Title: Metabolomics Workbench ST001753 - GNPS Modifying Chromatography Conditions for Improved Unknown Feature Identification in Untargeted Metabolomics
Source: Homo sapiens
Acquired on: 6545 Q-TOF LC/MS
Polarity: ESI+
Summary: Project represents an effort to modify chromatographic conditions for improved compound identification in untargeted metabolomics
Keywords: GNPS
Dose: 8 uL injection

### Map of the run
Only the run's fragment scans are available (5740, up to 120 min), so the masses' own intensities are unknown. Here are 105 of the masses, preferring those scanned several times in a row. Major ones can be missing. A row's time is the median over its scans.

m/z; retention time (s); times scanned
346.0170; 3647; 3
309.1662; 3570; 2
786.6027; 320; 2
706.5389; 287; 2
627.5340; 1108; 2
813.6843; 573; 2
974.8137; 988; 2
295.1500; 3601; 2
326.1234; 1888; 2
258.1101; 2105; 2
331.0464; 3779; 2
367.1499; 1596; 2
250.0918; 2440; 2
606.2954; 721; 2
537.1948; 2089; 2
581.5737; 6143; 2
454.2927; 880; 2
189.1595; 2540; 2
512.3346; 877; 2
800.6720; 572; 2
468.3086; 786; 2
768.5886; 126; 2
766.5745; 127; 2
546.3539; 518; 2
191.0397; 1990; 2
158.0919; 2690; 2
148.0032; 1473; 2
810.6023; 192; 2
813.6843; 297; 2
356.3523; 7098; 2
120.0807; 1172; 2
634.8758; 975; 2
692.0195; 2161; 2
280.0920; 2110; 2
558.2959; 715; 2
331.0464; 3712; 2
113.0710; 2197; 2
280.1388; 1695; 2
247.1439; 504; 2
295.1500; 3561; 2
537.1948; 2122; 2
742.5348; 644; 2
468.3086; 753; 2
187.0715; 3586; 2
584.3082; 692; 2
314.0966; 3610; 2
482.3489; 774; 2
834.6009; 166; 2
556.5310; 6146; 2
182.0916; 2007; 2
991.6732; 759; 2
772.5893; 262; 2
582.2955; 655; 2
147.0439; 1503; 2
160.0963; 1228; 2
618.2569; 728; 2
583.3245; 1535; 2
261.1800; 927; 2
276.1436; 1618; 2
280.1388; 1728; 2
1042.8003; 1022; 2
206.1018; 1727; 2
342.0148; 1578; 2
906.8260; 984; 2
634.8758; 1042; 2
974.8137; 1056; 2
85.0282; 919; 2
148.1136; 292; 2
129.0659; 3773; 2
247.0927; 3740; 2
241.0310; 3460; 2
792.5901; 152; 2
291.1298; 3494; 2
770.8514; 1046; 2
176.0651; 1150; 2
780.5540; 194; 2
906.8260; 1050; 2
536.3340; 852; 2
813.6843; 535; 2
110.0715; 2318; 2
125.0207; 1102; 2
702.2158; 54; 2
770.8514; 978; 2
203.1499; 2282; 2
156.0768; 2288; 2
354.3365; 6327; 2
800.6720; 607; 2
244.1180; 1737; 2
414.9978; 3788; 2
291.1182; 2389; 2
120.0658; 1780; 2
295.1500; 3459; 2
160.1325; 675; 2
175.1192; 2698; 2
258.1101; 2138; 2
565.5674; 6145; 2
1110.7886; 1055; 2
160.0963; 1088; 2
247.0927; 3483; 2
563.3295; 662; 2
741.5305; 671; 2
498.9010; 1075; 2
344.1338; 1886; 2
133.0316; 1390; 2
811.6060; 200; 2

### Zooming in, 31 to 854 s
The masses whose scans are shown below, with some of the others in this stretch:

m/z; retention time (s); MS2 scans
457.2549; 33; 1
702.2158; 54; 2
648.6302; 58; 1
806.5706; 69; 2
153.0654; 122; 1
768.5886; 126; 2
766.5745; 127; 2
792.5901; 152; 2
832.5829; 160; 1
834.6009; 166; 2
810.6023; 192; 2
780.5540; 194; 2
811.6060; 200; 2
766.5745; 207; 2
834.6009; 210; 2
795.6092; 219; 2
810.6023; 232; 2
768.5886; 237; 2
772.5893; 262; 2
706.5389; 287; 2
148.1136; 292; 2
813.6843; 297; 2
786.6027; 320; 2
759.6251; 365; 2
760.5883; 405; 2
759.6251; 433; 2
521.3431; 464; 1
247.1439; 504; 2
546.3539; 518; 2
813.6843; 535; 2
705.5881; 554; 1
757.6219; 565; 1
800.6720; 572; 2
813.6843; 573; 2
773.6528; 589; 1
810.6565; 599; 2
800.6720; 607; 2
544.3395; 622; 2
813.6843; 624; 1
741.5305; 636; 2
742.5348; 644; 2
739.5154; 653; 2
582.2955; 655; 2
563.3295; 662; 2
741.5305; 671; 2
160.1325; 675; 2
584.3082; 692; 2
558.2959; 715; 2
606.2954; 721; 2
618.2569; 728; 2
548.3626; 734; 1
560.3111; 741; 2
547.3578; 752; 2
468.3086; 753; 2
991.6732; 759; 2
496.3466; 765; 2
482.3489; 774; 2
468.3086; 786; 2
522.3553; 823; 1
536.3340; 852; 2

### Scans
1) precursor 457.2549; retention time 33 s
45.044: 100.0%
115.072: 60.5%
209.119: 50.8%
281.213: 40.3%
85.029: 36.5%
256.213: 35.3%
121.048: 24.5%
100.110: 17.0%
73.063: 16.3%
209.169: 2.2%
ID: Fragments with one fitting formula: 85.029 C4H5O2+. No confident formula. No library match.

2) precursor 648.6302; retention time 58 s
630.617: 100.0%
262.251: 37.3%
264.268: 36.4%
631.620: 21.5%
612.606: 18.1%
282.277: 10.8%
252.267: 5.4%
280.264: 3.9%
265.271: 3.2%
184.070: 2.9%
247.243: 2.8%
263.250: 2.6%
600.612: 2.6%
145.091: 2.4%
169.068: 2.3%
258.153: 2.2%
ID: Cer 42:2;O2, C42H81NO3, [M+H]+; ceramide by its class-specific fragments.

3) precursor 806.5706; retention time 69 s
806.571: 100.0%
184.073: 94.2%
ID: Probably PC 38:6, C46H80NO8P, as [M+H]+. This scan alone may not settle the call. (p = 0.71)

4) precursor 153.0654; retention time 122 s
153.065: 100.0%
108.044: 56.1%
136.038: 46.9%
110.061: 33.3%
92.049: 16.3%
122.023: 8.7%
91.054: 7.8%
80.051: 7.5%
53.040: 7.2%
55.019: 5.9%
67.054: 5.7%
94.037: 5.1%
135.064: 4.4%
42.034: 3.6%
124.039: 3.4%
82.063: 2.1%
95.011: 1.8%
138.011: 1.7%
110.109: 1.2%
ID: Precursor loses NH3 to 136.038, CH5N to 122.023, CH3NO to 108.044. Assigned product ions: 136.038 C7H6NO2+, 110.061 C6H8NO+, 108.044 C6H6NO+. [M+H]+ of C7H8N2O2, probably N1-Methyl-2-pyridone-5-carboxamide, Cn1cc(C(N)=O)ccc1=O. (p = 0.81). Class: Pyridines and derivatives.
Chance of each structure for C7H8N2O2 [M+H]+:
- N1-Methyl-2-pyridone-5-carboxamide, Cn1cc(C(N)=O)ccc1=O: 0.81
- none of these: 0.19

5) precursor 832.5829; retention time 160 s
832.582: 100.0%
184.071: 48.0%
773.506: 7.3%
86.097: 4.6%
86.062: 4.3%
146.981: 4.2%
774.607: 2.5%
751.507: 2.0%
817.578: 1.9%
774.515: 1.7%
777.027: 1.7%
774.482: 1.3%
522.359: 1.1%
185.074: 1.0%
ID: Ion formula C46H84NNaO8P+; adduct and structure open. (p = 0.94) Class: Glycerophospholipids. This ion alone may not settle the call.

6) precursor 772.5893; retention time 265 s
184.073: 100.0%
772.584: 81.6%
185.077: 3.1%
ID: Ion C43H83NO8P+, likely [M+H]+ of C43H82NO8P; structure open. This scan alone may not settle the call. (p = 0.74)

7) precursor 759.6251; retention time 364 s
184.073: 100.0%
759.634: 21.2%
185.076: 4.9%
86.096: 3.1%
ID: Best ion formula, uncertain: C43H86N2O6P+. What was isolated is the M+2 isotope of that ion. (p = 0.51)

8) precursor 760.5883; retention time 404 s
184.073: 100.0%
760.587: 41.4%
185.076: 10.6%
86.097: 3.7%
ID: [M+H]+ of PC 34:1, C42H82NO8P. (p = 0.93)

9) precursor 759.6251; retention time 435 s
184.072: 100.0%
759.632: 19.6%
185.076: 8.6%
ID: Probably SM 38:2;O2, C43H85N2O6P, as [M+H]+. What was isolated is the M+2 isotope of that ion. (p = 0.76)

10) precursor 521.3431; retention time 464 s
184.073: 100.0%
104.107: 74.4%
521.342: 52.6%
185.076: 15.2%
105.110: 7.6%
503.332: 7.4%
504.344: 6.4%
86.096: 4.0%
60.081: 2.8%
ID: Tentatively the lipid LPC 18:2 (C26H50NO7P, [M+H]+). What was isolated is the M+1 isotope of that ion. (p = 0.63)

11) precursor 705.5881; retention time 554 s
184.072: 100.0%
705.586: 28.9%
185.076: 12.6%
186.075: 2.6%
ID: [M+H]+ of SM 34:0;O2, C39H81N2O6P. (p = 0.98)

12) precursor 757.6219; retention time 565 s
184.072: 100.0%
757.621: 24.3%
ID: [M+H]+ of SM 38:2;O2, C43H85N2O6P (rule-based lipid annotation). Sum composition; the individual chains are not resolved.

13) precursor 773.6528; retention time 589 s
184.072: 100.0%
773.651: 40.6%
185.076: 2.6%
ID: [M+H]+ of SM 39:1;O2, C44H89N2O6P. (p = 0.96)

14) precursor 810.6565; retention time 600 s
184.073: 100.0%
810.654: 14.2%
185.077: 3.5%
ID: Tentatively the lipid SM 42:4;O2 (C47H89N2O6P, [M+H]+). What was isolated is the M+1 isotope of that ion. (p = 0.67)

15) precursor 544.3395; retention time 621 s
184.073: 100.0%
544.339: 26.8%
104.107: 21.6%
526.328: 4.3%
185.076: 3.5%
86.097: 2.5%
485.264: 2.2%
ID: Fragment formulas: 526.328 C28H49NO6P+, 184.073 C5H15NO4P+, 104.107 C5H14NO+. Probably LPC 20:4, C28H50NO7P, as [M+H]+. (p = 0.90)

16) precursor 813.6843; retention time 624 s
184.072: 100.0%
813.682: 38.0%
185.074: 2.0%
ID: Ion C47H94N2O6P+, likely [M+H]+ of C47H93N2O6P; structure open. (p = 0.96) Class: Sphingolipids.

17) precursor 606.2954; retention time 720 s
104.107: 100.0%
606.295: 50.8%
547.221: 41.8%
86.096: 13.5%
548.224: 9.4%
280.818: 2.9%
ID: Precursor loses C3H9N to 547.221. Tentatively the lipid LPC 22:6 (C30H50NO7P, [M+K]+). This ion alone may not settle the call. (p = 0.61)

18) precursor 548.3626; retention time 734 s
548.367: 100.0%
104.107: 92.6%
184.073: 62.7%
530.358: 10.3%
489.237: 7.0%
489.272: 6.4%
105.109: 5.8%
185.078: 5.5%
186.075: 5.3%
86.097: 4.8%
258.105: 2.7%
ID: Fragments with one fitting formula: 104.107 C5H14NO+, 86.097 C5H12N+. Possible markers: 104.107 (choline). No confident formula. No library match.

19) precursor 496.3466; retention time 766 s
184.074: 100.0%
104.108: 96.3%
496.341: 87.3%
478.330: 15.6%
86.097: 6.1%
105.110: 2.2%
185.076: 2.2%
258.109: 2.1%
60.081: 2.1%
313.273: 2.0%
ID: Fragments with one fitting formula: 104.108 C5H14NO+, 86.097 C5H12N+. Possible markers: 104.108 (choline). Formula candidates: C24H50NO9+ 0.27. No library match.

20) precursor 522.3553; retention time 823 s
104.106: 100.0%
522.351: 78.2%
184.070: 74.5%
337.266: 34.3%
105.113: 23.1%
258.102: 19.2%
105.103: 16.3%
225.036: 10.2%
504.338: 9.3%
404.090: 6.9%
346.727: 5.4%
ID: Fragments with one fitting formula: 105.113 C3H13N4+, 104.106 C5H14NO+. Possible markers: 104.106 (choline). No confident formula. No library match.

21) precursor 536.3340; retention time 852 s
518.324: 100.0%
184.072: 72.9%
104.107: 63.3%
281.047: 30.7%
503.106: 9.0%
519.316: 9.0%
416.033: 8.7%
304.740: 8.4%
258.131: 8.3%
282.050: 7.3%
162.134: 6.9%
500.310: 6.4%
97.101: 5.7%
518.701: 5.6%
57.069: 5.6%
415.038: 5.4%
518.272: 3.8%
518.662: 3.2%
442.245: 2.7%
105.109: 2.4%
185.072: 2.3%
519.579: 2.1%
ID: Best ion formula, uncertain: C26H51NO8P+. (p = 0.81) Class: Glycerophospholipids.

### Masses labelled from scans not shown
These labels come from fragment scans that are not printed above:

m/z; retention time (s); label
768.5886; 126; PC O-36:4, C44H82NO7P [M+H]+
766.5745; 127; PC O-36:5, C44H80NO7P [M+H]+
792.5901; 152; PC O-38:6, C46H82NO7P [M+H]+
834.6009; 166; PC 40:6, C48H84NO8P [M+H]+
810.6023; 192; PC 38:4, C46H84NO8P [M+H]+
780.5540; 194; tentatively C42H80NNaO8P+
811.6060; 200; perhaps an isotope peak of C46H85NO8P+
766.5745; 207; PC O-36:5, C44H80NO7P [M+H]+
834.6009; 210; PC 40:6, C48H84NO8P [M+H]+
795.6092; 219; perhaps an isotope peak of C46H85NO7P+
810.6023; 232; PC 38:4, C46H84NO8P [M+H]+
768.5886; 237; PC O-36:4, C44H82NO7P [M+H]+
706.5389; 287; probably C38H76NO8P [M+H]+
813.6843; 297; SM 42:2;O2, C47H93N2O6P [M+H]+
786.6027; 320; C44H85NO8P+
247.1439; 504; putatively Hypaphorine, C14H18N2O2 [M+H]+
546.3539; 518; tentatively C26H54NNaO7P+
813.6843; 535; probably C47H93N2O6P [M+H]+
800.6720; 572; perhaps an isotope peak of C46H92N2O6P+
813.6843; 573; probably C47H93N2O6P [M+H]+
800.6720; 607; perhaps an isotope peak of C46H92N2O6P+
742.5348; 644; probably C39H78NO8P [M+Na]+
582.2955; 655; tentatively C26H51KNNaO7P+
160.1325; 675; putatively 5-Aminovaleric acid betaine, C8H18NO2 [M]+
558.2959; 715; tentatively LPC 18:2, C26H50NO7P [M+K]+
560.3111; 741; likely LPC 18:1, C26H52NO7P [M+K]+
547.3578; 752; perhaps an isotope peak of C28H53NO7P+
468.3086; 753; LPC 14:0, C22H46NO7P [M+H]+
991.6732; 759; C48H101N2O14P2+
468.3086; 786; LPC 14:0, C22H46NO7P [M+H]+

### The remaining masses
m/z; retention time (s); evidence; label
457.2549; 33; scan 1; unknown
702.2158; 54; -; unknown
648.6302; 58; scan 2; Cer 42:2;O2, C42H81NO3 [M+H]+
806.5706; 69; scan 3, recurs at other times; likely PC 38:6, C46H80NO8P [M+H]+ (perhaps background, or a peak's tail)
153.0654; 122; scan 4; likely N1-Methyl-2-pyridone-5-carboxamide, C7H8N2O2 [M+H]+
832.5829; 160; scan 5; probably C46H84NNaO8P+
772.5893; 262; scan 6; probably C43H82NO8P [M+H]+
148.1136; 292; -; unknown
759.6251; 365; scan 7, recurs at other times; perhaps an isotope peak of C43H86N2O6P+ (perhaps background, or a peak's tail)
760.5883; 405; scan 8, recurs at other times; PC 34:1, C42H82NO8P [M+H]+ (perhaps background, or a peak's tail)
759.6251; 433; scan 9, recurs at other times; perhaps an isotope peak of C43H86N2O6P+ (perhaps background, or a peak's tail)
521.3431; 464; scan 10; perhaps an isotope peak of C26H51NO7P+
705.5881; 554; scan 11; SM 34:0;O2, C39H81N2O6P [M+H]+
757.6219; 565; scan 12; SM 38:2;O2, C43H85N2O6P [M+H]+
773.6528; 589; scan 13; SM 39:1;O2, C44H89N2O6P [M+H]+
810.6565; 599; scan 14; perhaps an isotope peak of C47H90N2O6P+
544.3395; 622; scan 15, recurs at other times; likely LPC 20:4, C28H50NO7P [M+H]+ (perhaps background, or a peak's tail)
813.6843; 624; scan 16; probably C47H93N2O6P [M+H]+
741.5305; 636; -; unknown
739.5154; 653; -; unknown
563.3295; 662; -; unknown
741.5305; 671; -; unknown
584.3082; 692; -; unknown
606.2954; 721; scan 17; tentatively LPC 22:6, C30H50NO7P [M+K]+
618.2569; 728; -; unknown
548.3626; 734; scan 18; unknown
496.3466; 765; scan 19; unknown
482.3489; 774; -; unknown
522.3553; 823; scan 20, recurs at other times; unknown (perhaps background, or a peak's tail)
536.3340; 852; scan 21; tentatively C26H51NO8P+